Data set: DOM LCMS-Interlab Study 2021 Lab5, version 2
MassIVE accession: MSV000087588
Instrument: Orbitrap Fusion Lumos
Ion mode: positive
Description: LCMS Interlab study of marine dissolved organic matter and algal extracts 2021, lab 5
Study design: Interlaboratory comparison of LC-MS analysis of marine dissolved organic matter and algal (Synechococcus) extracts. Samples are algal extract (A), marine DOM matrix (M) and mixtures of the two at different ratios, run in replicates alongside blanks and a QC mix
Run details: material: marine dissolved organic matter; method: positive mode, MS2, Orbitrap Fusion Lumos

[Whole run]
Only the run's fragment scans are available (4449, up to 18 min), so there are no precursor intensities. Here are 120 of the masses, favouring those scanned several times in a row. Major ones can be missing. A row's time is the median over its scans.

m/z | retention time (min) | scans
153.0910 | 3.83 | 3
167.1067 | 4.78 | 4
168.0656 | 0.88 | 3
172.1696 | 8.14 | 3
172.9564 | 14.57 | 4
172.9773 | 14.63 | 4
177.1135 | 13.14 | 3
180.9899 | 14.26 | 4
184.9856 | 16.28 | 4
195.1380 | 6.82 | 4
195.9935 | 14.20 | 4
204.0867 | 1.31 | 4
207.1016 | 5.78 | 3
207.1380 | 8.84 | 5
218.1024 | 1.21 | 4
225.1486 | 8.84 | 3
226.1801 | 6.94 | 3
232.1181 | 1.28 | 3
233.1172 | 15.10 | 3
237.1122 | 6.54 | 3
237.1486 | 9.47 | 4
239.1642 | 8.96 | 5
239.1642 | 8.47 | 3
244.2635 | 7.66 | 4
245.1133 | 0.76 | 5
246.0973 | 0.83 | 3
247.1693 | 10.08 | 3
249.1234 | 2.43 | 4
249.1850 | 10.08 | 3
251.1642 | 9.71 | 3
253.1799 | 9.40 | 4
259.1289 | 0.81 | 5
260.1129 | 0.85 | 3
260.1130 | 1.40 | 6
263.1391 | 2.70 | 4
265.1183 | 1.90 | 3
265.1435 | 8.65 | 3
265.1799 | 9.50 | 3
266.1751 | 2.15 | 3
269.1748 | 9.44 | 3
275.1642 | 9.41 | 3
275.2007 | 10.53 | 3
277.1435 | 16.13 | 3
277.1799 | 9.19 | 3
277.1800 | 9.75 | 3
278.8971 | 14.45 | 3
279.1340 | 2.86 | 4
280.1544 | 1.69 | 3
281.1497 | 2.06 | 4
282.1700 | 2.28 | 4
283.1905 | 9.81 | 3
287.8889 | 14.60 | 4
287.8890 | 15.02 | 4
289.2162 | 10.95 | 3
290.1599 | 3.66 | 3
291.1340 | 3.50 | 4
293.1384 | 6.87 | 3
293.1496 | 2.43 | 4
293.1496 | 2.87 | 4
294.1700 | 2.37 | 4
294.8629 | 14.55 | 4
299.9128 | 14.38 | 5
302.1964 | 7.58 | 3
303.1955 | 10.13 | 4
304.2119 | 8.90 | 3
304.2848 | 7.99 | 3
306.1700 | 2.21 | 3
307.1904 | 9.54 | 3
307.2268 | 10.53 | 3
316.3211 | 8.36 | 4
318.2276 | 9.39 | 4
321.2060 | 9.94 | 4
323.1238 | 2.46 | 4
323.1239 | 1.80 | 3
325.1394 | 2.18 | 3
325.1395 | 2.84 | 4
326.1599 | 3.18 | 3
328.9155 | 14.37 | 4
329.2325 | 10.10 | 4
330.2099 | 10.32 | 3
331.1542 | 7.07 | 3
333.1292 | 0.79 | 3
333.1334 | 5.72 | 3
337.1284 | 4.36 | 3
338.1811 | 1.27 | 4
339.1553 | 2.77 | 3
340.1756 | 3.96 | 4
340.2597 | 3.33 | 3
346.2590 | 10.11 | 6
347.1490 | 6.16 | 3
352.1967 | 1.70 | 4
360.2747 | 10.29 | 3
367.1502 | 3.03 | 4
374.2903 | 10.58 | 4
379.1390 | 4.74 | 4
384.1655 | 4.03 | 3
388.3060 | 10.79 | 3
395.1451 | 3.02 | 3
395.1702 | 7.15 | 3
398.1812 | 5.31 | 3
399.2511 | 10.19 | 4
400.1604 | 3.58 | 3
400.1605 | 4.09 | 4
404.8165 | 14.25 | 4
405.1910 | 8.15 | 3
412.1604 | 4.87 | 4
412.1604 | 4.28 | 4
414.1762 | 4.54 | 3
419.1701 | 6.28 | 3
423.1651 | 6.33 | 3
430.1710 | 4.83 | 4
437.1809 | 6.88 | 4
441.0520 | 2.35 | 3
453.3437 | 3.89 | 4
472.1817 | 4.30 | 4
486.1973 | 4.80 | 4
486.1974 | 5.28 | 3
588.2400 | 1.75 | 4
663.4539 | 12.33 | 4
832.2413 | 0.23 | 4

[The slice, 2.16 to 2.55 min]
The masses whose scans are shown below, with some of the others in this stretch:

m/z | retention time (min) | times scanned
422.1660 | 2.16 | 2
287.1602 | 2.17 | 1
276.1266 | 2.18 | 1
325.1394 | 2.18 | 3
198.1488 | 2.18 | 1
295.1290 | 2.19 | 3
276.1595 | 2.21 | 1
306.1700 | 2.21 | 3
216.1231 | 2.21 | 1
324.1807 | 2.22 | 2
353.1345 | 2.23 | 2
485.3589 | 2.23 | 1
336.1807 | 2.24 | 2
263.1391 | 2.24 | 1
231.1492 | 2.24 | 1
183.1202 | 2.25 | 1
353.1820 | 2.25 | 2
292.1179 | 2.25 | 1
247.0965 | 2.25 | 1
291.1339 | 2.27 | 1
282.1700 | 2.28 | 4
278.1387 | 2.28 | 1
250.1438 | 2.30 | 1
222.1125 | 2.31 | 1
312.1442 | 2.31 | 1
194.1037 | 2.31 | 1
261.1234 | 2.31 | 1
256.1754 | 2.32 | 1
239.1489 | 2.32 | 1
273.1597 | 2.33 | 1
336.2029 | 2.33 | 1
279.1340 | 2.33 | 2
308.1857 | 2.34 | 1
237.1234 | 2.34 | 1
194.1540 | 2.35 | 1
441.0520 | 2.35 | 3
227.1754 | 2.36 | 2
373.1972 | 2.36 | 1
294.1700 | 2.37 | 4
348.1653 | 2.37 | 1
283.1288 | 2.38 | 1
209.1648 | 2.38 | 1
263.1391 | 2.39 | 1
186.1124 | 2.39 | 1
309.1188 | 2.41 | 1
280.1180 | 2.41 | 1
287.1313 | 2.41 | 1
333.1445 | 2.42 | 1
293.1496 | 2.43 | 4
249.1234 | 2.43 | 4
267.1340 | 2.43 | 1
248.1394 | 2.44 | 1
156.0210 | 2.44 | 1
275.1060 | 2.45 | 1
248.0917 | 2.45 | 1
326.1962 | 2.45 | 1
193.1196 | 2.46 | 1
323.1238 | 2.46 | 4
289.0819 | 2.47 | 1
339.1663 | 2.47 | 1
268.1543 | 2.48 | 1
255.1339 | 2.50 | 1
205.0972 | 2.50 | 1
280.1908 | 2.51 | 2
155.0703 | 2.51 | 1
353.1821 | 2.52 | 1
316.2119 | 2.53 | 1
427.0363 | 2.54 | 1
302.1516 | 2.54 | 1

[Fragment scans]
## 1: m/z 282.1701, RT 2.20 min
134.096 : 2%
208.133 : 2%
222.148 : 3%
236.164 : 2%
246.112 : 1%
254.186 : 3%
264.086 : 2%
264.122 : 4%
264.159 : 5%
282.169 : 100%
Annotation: The ion is C15H24NO4+. Confidence 0.97.
Peaks:
  134.096 = C9H12N+
  208.133 = C12H18NO2+ (loss of C3H6O2)
  222.148 = C13H20NO2+ (loss of C2H4O2)
  236.164 = C14H22NO2+ (loss of CH2O2)
  264.159 = C15H22NO3+ (loss of H2O)
  282.169 = C15H24NO4+ precursor
Structure candidates for C15H23NO4 [M+H]+, most likely first:
  11-azaartemisinin, CC1CCC2C(C)C(O)=NC3OC4(C)CCC1C32OO4: 0.18
  ethyl 4-[bis(2-hydroxypropyl)amino]benzoate, CCOC(=O)c1ccc(N(CC(C)O)CC(C)O)cc1: 0.10
  CC1CCC2CC(=O)N(C)C3OC4(C)CCC1C23OO4: 0.07
  something else: 0.65

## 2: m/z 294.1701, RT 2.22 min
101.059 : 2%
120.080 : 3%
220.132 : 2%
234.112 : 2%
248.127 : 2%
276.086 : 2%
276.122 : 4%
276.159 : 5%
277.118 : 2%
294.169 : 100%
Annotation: The ion is C16H24NO4+. Confidence 0.97.
Peaks:
  101.059 = C5H9O2+
  120.080 = C8H10N+
  220.132 = C13H18NO2+ (loss of C3H6O2)
  234.112 = C13H16NO3+ (loss of C3H8O)
  248.127 = C14H18NO3+ (loss of C2H6O)
  276.159 = C16H22NO3+ (loss of H2O)
  294.169 = C16H24NO4+ precursor

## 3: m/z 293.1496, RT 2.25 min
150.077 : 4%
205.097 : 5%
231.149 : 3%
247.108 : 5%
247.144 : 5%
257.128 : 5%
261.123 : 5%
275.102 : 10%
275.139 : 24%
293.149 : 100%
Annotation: The ion is C15H21N2O4+. Confidence 0.98.
Peaks:
  205.097 = C11H13N2O2+ (loss of C4H8O2)
  231.149 = C14H19N2O+ (loss of CH2O3)
  247.108 = C13H15N2O3+ (loss of C2H6O)
  247.144 = C14H19N2O2+ (loss of CH2O2)
  257.128 = C15H17N2O2+ (loss of 2 H2O)
  261.123 = C14H17N2O3+ (loss of CH4O)
  275.139 = C15H19N2O3+ (loss of H2O)
  293.149 = C15H21N2O4+ precursor

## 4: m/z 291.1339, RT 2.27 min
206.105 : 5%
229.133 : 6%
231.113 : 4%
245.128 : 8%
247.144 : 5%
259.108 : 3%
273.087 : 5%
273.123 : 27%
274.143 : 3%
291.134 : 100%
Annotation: The ion is C15H19N2O4+. Confidence 0.99.
Peaks:
  206.105 = C11H14N2O2+•
  229.133 = C14H17N2O+ (loss of CH2O3)
  231.113 = C13H15N2O2+ (loss of C2H4O2)
  245.128 = C14H17N2O2+ (loss of CH2O2)
  247.144 = C14H19N2O2+ (loss of CO2)
  259.108 = C14H15N2O3+ (loss of CH4O)
  273.123 = C15H17N2O3+ (loss of H2O)
  291.134 = C15H19N2O4+ precursor

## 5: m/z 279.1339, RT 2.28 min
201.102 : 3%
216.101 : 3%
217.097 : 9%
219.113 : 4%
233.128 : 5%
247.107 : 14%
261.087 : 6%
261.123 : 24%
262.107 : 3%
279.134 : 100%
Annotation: The ion is C14H19N2O4+. Confidence 0.95.
Peaks:
  201.102 = C12H13N2O+ (loss of C2H6O3)
  216.101 = C13H14NO2+ (loss of CH5NO2)
  217.097 = C12H13N2O2+ (loss of C2H6O2)
  219.113 = C12H15N2O2+ (loss of C2H4O2)
  233.128 = C13H17N2O2+ (loss of CH2O2)
  247.107 = C13H15N2O3+ (loss of CH4O)
  261.123 = C14H17N2O3+ (loss of H2O)
  262.107 = C14H16NO4+ (loss of NH3)
  279.134 = C14H19N2O4+ precursor

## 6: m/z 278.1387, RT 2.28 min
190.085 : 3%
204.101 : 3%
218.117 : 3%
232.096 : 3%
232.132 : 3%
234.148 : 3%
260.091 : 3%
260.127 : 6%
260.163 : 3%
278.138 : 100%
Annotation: The ion is C15H20NO4+. Confidence 0.98.
Peaks:
  190.085 = C11H12NO2+ (loss of C4H8O2)
  204.101 = C12H14NO2+ (loss of C3H6O2)
  218.117 = C13H16NO2+ (loss of C2H4O2)
  232.096 = C13H14NO3+ (loss of C2H6O)
  232.132 = C14H18NO2+ (loss of CH2O2)
  234.148 = C14H20NO2+ (loss of CO2)
  260.127 = C15H18NO3+ (loss of H2O)
  278.138 = C15H20NO4+ precursor
Structure candidates for C15H19NO4 [M+H]+, most likely first:
  4-(Diglycidylamino)phenyl glycidyl ether, c1cc(N(CC2CO2)CC2CO2)ccc1OCC1CO1: 0.08
  COCOC1C2CCCN2C2C=CC3=CC(=O)OC31C2: 0.03
  something else: 0.89

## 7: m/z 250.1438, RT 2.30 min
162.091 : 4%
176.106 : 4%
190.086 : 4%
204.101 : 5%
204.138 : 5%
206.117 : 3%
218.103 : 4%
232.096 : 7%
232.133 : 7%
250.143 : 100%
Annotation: The ion is C14H20NO3+. Confidence 1.00.
Peaks:
  162.091 = C10H12NO+ (loss of C4H8O2)
  176.106 = C11H14NO+ (loss of C3H6O2)
  190.086 = C11H12NO2+ (loss of C3H8O)
  204.101 = C12H14NO2+ (loss of C2H6O)
  204.138 = C13H18NO+ (loss of CH2O2)
  206.117 = C12H16NO2+ (loss of C2H4O)
  232.133 = C14H18NO2+ (loss of H2O)
  250.143 = C14H20NO3+ precursor

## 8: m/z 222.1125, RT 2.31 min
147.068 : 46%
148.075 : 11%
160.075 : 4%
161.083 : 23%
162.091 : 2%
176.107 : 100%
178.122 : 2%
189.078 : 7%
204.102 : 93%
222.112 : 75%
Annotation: The ion is C12H16NO3+. Confidence 1.00.
Peaks:
  147.068 = C9H9NO+•
  148.075 = C9H10NO+ (loss of C3H6O2)
  160.075 = C10H10NO+ (loss of C2H6O2)
  161.083 = C10H11NO+•
  176.107 = C11H14NO+ (loss of CH2O2)
  204.102 = C12H14NO2+ (loss of H2O)
  222.112 = C12H16NO3+ precursor

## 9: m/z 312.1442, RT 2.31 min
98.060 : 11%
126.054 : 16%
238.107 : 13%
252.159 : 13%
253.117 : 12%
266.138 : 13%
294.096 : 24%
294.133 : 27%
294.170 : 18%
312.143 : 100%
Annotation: Likely Domoic acid, CC(=CC=CC(C)C(=O)O)C1CNC(C(=O)O)C1CC(=O)O (C15H21NO6, [M+H]+). Confidence 0.84.
Peaks:
  98.060 = C5H8NO+
  126.054 = C6H8NO2+
  238.107 = C12H16NO4+ from *C=CC=C(C)C1CNC(C(=O)O)C1CC(=O)O
  266.138 = C14H20NO4+ (loss of CH2O2)
  294.133 = C15H20NO5+ (loss of H2O)
  312.143 = C15H22NO6+ precursor
Structure candidates for C15H21NO6 [M+H]+, most likely first:
  Domoic acid, CC(=CC=CC(C)C(=O)O)C1CNC(C(=O)O)C1CC(=O)O: 0.84
  something else: 0.16

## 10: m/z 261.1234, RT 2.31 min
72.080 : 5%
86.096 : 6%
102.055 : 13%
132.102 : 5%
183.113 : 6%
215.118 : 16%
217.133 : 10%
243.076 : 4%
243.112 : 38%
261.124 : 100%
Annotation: The ion is C14H17N2O3+. Confidence 1.00.
Peaks:
  72.080 = C4H10N+
  86.096 = C5H12N+
  102.055 = C4H8NO2+
  215.118 = C13H15N2O+ (loss of CH2O2)
  217.133 = C13H17N2O+ (loss of CO2)
  243.112 = C14H15N2O2+ (loss of H2O)
  261.124 = C14H17N2O3+ precursor

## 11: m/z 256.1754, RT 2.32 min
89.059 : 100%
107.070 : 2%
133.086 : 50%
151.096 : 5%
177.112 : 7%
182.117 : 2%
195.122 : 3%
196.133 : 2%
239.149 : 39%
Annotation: [M+NH4]+ of C10H22O6: pentaethylene glycol, OCCOCCOCCOCCOCCO. Confidence 0.91. Class: Organooxygen compounds.
Peaks:
  89.059 = C4H9O2+ from *CCOCCO
  133.086 = C6H13O3+ from *CCOCCOCCO
  151.096 = C6H15O4+ from *OCCOCCOCCO
  177.112 = C8H17O4+ from *CCOCCOCCOCCO
  239.149 = C10H23O6+ (loss of NH3)
Structure candidates for C10H22O6 [M+NH4]+, most likely first:
  pentaethylene glycol, OCCOCCOCCOCCOCCO: 0.91
  something else: 0.09

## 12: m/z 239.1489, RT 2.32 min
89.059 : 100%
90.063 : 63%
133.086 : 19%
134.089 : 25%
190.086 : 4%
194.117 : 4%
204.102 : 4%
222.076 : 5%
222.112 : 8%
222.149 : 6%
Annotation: Appears at about the same time as scan 11, and together they fit one molecule, C10H22O6, as [M+NH4]+ there and [M+H]+ here. That would make the ion C10H23O6+.
Peaks:
  89.059 = C4H9O2+
  133.086 = C6H13O3+
Structure candidates for C10H22O6 [M+H]+, most likely first:
  pentaethylene glycol, OCCOCCOCCOCCOCCO: 0.34
  something else: 0.66

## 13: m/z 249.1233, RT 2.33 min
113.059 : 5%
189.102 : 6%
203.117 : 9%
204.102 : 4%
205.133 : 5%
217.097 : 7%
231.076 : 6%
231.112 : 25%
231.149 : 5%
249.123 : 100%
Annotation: The ion is C13H17N2O3+. Confidence 1.00.
Peaks:
  113.059 = C6H9O2+
  189.102 = C11H13N2O+ (loss of C2H4O2)
  203.117 = C12H15N2O+ (loss of CH2O2)
  204.102 = C12H14NO2+ (loss of CH3NO)
  205.133 = C12H17N2O+ (loss of CO2)
  217.097 = C12H13N2O2+ (loss of CH4O)
  231.112 = C13H15N2O2+ (loss of H2O)
  249.123 = C13H17N2O3+ precursor

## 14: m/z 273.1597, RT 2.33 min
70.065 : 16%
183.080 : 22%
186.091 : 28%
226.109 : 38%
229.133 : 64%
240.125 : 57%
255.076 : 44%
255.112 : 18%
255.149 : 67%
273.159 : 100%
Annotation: Ion formula probably C16H21N2O2+. Confidence 0.52.
Peaks:
  70.065 = C4H8N+
  183.080 = C13H11O+ (loss of C3H10N2O)
  186.091 = C12H12NO+ (loss of C4H9NO)
  226.109 = C14H14N2O+•
  229.133 = C14H17N2O+ (loss of C2H4O)
  240.125 = C15H16N2O+•
  255.149 = C16H19N2O+ (loss of H2O)
  273.159 = C16H21N2O2+ precursor

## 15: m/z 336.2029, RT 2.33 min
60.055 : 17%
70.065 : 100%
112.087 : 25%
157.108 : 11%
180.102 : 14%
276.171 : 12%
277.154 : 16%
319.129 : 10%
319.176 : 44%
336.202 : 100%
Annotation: C16H26N5O3+; most likely C16H25N5O3 as [M+H]+. No structure assigned. Confidence 0.99. Class: Carboxylic acids and derivatives.
Peaks:
  70.065 = C4H8N+
  112.087 = C5H10N3+
  157.108 = C6H13N4O+
  180.102 = C10H14NO2+
  276.171 = C15H22N3O2+ (loss of CH4N2O)
  277.154 = C15H21N2O3+ (loss of CH5N3)
  319.176 = C16H23N4O3+ (loss of NH3)
  336.202 = C16H26N5O3+ precursor

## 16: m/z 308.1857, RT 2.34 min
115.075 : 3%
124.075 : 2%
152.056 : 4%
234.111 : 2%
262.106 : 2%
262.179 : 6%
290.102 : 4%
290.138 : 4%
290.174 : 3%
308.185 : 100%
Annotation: The ion is C17H26NO4+. Confidence 0.91.
Peaks:
  115.075 = C6H11O2+
  124.075 = C7H10NO+
  234.111 = C13H16NO3+ (loss of C4H10O)
  262.179 = C16H24NO2+ (loss of CH2O2)
  290.174 = C17H24NO3+ (loss of H2O)
  308.185 = C17H26NO4+ precursor

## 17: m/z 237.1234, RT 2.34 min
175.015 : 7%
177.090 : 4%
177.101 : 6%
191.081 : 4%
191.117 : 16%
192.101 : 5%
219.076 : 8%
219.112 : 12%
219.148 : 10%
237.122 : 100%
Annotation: C12H17N2O3+; most likely C12H16N2O3 as [M+H]+. No structure assigned. Confidence 0.83.
Peaks:
  177.090 = C11H13O2+ (loss of CH4N2O)
  177.101 = C10H13N2O+ (loss of C2H4O2)
  191.081 = C10H11N2O2+ (loss of C2H6O)
  191.117 = C11H15N2O+ (loss of CH2O2)
  192.101 = C11H14NO2+ (loss of CH3NO)
  219.112 = C12H15N2O2+ (loss of H2O)
  237.122 = C12H17N2O3+ precursor

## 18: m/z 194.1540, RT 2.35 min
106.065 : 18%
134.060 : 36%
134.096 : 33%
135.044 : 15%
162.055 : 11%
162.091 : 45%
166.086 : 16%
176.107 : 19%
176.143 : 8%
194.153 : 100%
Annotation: C12H20NO+; most likely C12H19NO as [M+H]+. No structure assigned.

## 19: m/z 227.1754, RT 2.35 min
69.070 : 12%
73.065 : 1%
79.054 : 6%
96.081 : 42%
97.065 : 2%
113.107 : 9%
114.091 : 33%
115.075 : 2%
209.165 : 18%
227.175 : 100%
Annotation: The ion is C12H23N2O2+. Confidence 0.99.
Peaks:
  69.070 = C5H9+
  79.054 = C6H7+
  96.081 = C6H10N+
  97.065 = C6H9O+
  113.107 = C6H13N2+
  114.091 = C6H12NO+
  115.075 = C6H11O2+
  209.165 = C12H21N2O+ (loss of H2O)
  227.175 = C12H23N2O2+ precursor

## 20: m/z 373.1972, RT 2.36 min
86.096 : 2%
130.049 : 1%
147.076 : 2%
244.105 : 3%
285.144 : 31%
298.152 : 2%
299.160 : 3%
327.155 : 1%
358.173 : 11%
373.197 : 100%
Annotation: C17H29N2O7+; most likely C17H28N2O7 as [M+H]+. No structure assigned. Confidence 0.94. Class: Carboxylic acids and derivatives.
Peaks:
  86.096 = C5H12N+
  147.076 = C5H11N2O3+
  285.144 = C13H21N2O5+ (loss of C4H8O2)
  299.160 = C14H23N2O5+ (loss of C3H6O2)
  327.155 = C15H23N2O6+ (loss of C2H6O)
  358.173 = C16H26N2O7+•
  373.197 = C17H29N2O7+ precursor

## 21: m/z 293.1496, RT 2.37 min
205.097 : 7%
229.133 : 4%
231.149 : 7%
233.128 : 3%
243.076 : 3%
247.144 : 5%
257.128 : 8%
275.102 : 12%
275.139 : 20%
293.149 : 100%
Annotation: The ion is C15H21N2O4+. Confidence 1.00.
Peaks:
  205.097 = C11H13N2O2+ (loss of C4H8O2)
  229.133 = C14H17N2O+ (loss of CH2O2 + H2O)
  231.149 = C14H19N2O+ (loss of CH2O3)
  233.128 = C13H17N2O2+ (loss of C2H4O2)
  247.144 = C14H19N2O2+ (loss of CH2O2)
  257.128 = C15H17N2O2+ (loss of 2 H2O)
  275.139 = C15H19N2O3+ (loss of H2O)
  293.149 = C15H21N2O4+ precursor

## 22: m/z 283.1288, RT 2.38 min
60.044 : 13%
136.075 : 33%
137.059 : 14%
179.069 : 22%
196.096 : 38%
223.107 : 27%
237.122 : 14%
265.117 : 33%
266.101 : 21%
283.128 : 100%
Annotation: C13H19N2O5+; most likely C13H18N2O5 as [M+H]+. No structure assigned. Confidence 0.96. Class: Carboxylic acids and derivatives.
Peaks:
  60.044 = C2H6NO+
  136.075 = C8H10NO+
  137.059 = C8H9O2+
  179.069 = C10H11O3+
  196.096 = C10H14NO3+ (loss of C3H5NO2)
  223.107 = C11H15N2O3+ (loss of C2H4O2)
  237.122 = C12H17N2O3+ (loss of CH2O2)
  265.117 = C13H17N2O4+ (loss of H2O)
  283.128 = C13H19N2O5+ precursor

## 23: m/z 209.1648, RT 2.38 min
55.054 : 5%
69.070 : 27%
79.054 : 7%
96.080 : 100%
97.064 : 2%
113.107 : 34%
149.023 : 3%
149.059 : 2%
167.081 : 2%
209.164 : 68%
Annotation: The ion is C12H21N2O+. Confidence 0.99.
Peaks:
  55.054 = C4H7+
  69.070 = C5H9+
  79.054 = C6H7+
  96.080 = C6H10N+
  113.107 = C6H13N2+ (loss of C6H8O)
  209.164 = C12H21N2O+ precursor
Structure candidates for C12H20N2O [M+H]+, most likely first:
  1-(3,4,5,6-tetrahydro-2H-azepin-7-yl)azepan-2-one, O=C1CCCCCN1C1=NCCCCC1: 0.12
  something else: 0.88

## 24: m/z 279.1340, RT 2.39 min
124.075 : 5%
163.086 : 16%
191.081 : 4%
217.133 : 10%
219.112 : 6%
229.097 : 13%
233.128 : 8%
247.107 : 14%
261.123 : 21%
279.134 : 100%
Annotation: Ion formula probably C14H19N2O4+. Confidence 0.90.
Peaks:
  124.075 = C7H10NO+
  163.086 = C9H11N2O+
  191.081 = C10H11N2O2+ (loss of C4H8O2)
  217.133 = C13H17N2O+ (loss of CH2O3)
  219.112 = C12H15N2O2+ (loss of C2H4O2)
  229.097 = C13H13N2O2+
  233.128 = C13H17N2O2+ (loss of CH2O2)
  247.107 = C13H15N2O3+ (loss of CH4O)
  261.123 = C14H17N2O3+ (loss of H2O)
  279.134 = C14H19N2O4+ precursor

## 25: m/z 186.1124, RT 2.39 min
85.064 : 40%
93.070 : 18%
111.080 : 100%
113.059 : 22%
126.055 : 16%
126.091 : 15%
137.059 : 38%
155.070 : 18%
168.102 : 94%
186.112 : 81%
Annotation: The ion is C9H16NO3+. Confidence 1.00.
Peaks:
  85.064 = C5H9O+
  93.070 = C7H9+ (loss of C2H7NO3)
  111.080 = C7H11O+ (loss of C2H5NO2)
  113.059 = C6H9O2+ (loss of C3H7NO)
  126.055 = C6H8NO2+ (loss of C3H8O)
  126.091 = C7H12NO+ (loss of C2H4O2)
  137.059 = C8H9O2+
  155.070 = C8H11O3+ (loss of CH5N)
  168.102 = C9H14NO2+ (loss of H2O)
  186.112 = C9H16NO3+ precursor

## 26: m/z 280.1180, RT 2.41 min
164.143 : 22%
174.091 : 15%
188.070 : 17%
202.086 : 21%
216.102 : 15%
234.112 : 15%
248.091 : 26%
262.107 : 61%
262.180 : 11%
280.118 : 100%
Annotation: The ion is C14H18NO5+. Confidence 1.00.
Peaks:
  164.143 = C11H18N+
  174.091 = C11H12NO+
  188.070 = C11H10NO2+ (loss of C3H8O3)
  202.086 = C12H12NO2+ (loss of C2H6O3)
  216.102 = C13H14NO2+ (loss of CH2O2 + H2O)
  234.112 = C13H16NO3+ (loss of CH2O2)
  248.091 = C13H14NO4+ (loss of CH4O)
  262.107 = C14H16NO4+ (loss of H2O)
  280.118 = C14H18NO5+ precursor

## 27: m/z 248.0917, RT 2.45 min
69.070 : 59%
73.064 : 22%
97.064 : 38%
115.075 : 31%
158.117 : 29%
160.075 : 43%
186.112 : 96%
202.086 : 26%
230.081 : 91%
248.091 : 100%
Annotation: The ion is C13H14NO4+. Confidence 1.00.
Peaks:
  69.070 = C5H9+
  73.064 = C4H9O+
  97.064 = C6H9O+
  160.075 = C10H10NO+ (loss of C3H4O3)
  202.086 = C12H12NO2+ (loss of CH2O2)
  230.081 = C13H12NO3+ (loss of H2O)
  248.091 = C13H14NO4+ precursor

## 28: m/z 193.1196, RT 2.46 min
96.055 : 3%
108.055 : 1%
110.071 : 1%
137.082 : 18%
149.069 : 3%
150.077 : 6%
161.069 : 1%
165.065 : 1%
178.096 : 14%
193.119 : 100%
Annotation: C8H13N6+; most likely C8H12N6 as [M+H]+. No structure assigned. Confidence 0.99. Class: Imidazopyrimidines.
Peaks:
  96.055 = C4H6N3+ (loss of C4H7N3)
  108.055 = C5H6N3+ (loss of C3H7N3)
  110.071 = C5H8N3+ (loss of C3H5N3)
  137.082 = C6H9N4+ (loss of C2H4N2)
  149.069 = C6H7N5+•
  150.077 = C6H8N5+ (loss of C2H5N)
  178.096 = C7H10N6+•
  193.119 = C8H13N6+ precursor

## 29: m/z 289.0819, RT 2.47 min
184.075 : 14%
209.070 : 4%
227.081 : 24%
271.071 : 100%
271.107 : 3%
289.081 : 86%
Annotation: Ion formula probably C14H13N2O5+. Possibly formed in the source. Confidence 0.53.
Peaks:
  184.075 = C12H10NO+
  227.081 = C13H11N2O2+ (loss of CH2O3)
  271.071 = C14H11N2O4+ (loss of H2O)
  289.081 = C14H13N2O5+ precursor

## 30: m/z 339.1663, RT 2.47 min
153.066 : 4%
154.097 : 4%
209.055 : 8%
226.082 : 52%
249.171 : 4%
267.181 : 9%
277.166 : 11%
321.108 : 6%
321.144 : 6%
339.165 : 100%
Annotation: Ion formula probably C15H23N4O5+. Confidence 0.81.
Peaks:
  153.066 = C7H9N2O2+
  154.097 = C7H12N3O+
  209.055 = C9H9N2O4+
  226.082 = C9H12N3O4+
  249.171 = C13H21N4O+ (loss of C2H2O4)
  267.181 = C13H23N4O2+ (loss of C2O3)
  277.166 = C14H21N4O2+ (loss of CH2O3)
  339.165 = C15H23N4O5+ precursor

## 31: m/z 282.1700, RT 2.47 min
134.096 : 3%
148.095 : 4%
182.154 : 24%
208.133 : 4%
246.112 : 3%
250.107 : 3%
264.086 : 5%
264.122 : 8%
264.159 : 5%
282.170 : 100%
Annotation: The ion is C15H24NO4+. Confidence 1.00.
Peaks:
  134.096 = C9H12N+
  182.154 = C11H20NO+
  208.133 = C12H18NO2+ (loss of C3H6O2)
  264.159 = C15H22NO3+ (loss of H2O)
  282.170 = C15H24NO4+ precursor

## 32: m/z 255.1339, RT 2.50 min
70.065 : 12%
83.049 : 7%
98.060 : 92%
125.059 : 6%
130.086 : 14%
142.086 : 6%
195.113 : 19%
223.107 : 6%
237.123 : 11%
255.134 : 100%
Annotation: C12H19N2O4+; most likely C12H18N2O4 as [M+H]+. No structure assigned. Confidence 0.70. Class: Carboxylic acids and derivatives.
Peaks:
  70.065 = C4H8N+
  83.049 = C5H7O+
  98.060 = C5H8NO+
  125.059 = C7H9O2+
  130.086 = C6H12NO2+
  142.086 = C7H12NO2+
  195.113 = C10H15N2O2+ (loss of C2H4O2)
  223.107 = C11H15N2O3+ (loss of CH4O)
  237.123 = C12H17N2O3+ (loss of H2O)
  255.134 = C12H19N2O4+ precursor
Structure candidates for C12H18N2O4 [M+H]+, most likely first:
  COC(=O)C1CCCN1C(=O)C1CCCC(=O)N1: 0.27
  something else: 0.73

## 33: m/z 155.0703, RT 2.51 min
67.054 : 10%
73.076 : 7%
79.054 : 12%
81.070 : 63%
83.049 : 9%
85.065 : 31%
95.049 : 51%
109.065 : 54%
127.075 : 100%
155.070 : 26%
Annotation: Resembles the [M+H]+ spectrum of 4-hydroxyphenylacetic acid (O=C(O)Cc1ccc(O)cc1, m/z 153.0546); the precursor differs by +H2. Likely C8H10O3, observed as [M+H]+. The formula is firmer than the structure.
Peaks:
  79.054 = C6H7+ (loss of C2H4O3)
  81.070 = C6H9+ (loss of C2H2O3)
  83.049 = C5H7O+ (loss of C3H4O2)
  85.065 = C5H9O+ (loss of C3H2O2)
  95.049 = C6H7O+ (loss of C2H4O2)
  109.065 = C7H9O+ (loss of CH2O2)
  127.075 = C7H11O2+ (loss of CO)
  155.070 = C8H11O3+ precursor

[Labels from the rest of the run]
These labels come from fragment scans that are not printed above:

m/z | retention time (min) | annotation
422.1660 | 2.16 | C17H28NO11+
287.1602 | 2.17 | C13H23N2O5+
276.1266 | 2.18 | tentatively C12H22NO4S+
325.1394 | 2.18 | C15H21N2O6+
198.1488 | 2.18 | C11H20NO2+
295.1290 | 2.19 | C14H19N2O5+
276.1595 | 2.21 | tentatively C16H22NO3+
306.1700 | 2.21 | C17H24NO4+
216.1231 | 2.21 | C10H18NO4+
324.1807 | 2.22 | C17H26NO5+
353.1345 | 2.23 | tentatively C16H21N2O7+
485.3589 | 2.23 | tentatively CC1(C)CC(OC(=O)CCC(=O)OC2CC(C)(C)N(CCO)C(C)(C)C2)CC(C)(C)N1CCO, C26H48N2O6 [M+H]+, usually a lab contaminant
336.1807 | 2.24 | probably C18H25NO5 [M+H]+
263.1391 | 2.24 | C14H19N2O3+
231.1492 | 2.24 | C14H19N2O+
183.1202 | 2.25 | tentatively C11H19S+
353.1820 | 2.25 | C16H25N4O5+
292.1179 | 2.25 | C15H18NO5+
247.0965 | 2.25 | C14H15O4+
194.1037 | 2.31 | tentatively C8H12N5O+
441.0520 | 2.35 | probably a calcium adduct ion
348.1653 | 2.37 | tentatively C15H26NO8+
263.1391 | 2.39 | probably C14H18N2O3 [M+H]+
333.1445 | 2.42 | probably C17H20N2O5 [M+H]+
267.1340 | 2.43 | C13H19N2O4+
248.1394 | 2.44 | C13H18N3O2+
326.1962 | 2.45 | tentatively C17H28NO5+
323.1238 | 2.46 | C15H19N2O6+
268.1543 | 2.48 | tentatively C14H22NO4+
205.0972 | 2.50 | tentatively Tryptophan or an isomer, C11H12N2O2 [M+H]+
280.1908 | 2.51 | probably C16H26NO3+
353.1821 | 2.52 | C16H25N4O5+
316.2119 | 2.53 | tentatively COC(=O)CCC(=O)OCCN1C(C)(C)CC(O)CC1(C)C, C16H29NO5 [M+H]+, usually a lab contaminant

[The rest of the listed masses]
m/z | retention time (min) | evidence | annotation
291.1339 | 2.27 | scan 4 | C15H19N2O4+
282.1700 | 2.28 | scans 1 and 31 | C15H24NO4+
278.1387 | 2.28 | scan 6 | C15H20NO4+
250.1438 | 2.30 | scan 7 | C14H20NO3+
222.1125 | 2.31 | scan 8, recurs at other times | C12H16NO3+ (perhaps background, or a peak's tail)
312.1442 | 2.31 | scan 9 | likely Domoic acid, C15H21NO6 [M+H]+
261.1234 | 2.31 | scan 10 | C14H17N2O3+
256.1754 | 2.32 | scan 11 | pentaethylene glycol, C10H22O6 [M+NH4]+, usually a lab contaminant
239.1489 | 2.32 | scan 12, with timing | probably [M+H]+ of the molecule that gives 256.1754 (pentaethylene glycol), usually a lab contaminant
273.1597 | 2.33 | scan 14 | tentatively C16H21N2O2+
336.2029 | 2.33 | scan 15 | probably C16H25N5O3 [M+H]+
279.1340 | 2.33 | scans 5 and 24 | C14H19N2O4+
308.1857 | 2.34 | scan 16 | C17H26NO4+
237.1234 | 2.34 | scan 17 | probably C12H16N2O3 [M+H]+
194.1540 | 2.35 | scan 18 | probably C12H19NO [M+H]+
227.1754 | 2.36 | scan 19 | C12H23N2O2+
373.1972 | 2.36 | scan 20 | probably C17H28N2O7 [M+H]+
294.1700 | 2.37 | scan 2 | C16H24NO4+
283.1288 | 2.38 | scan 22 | probably C13H18N2O5 [M+H]+
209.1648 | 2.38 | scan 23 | C12H21N2O+
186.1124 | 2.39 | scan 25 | C9H16NO3+
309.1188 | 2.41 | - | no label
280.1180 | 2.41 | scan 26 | C14H18NO5+
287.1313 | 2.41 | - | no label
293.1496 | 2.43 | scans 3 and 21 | C15H21N2O4+
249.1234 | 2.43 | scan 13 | C13H17N2O3+
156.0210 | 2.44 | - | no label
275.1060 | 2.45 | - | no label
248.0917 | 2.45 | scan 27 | C13H14NO4+
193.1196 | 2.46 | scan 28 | probably C8H12N6 [M+H]+
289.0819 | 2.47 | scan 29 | tentatively C14H13N2O5+
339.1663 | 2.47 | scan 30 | tentatively C15H23N4O5+
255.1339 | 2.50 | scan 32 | probably C12H18N2O4 [M+H]+
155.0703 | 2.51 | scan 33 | probably C8H10O3 [M+H]+
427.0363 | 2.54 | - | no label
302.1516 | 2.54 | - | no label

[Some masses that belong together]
- At 2.32 min, 2 masses probably come from one molecule, pentaethylene glycol (C10H22O6), usually a lab contaminant: 256.1754 [M+NH4]+ and 239.1489 [M+H]+.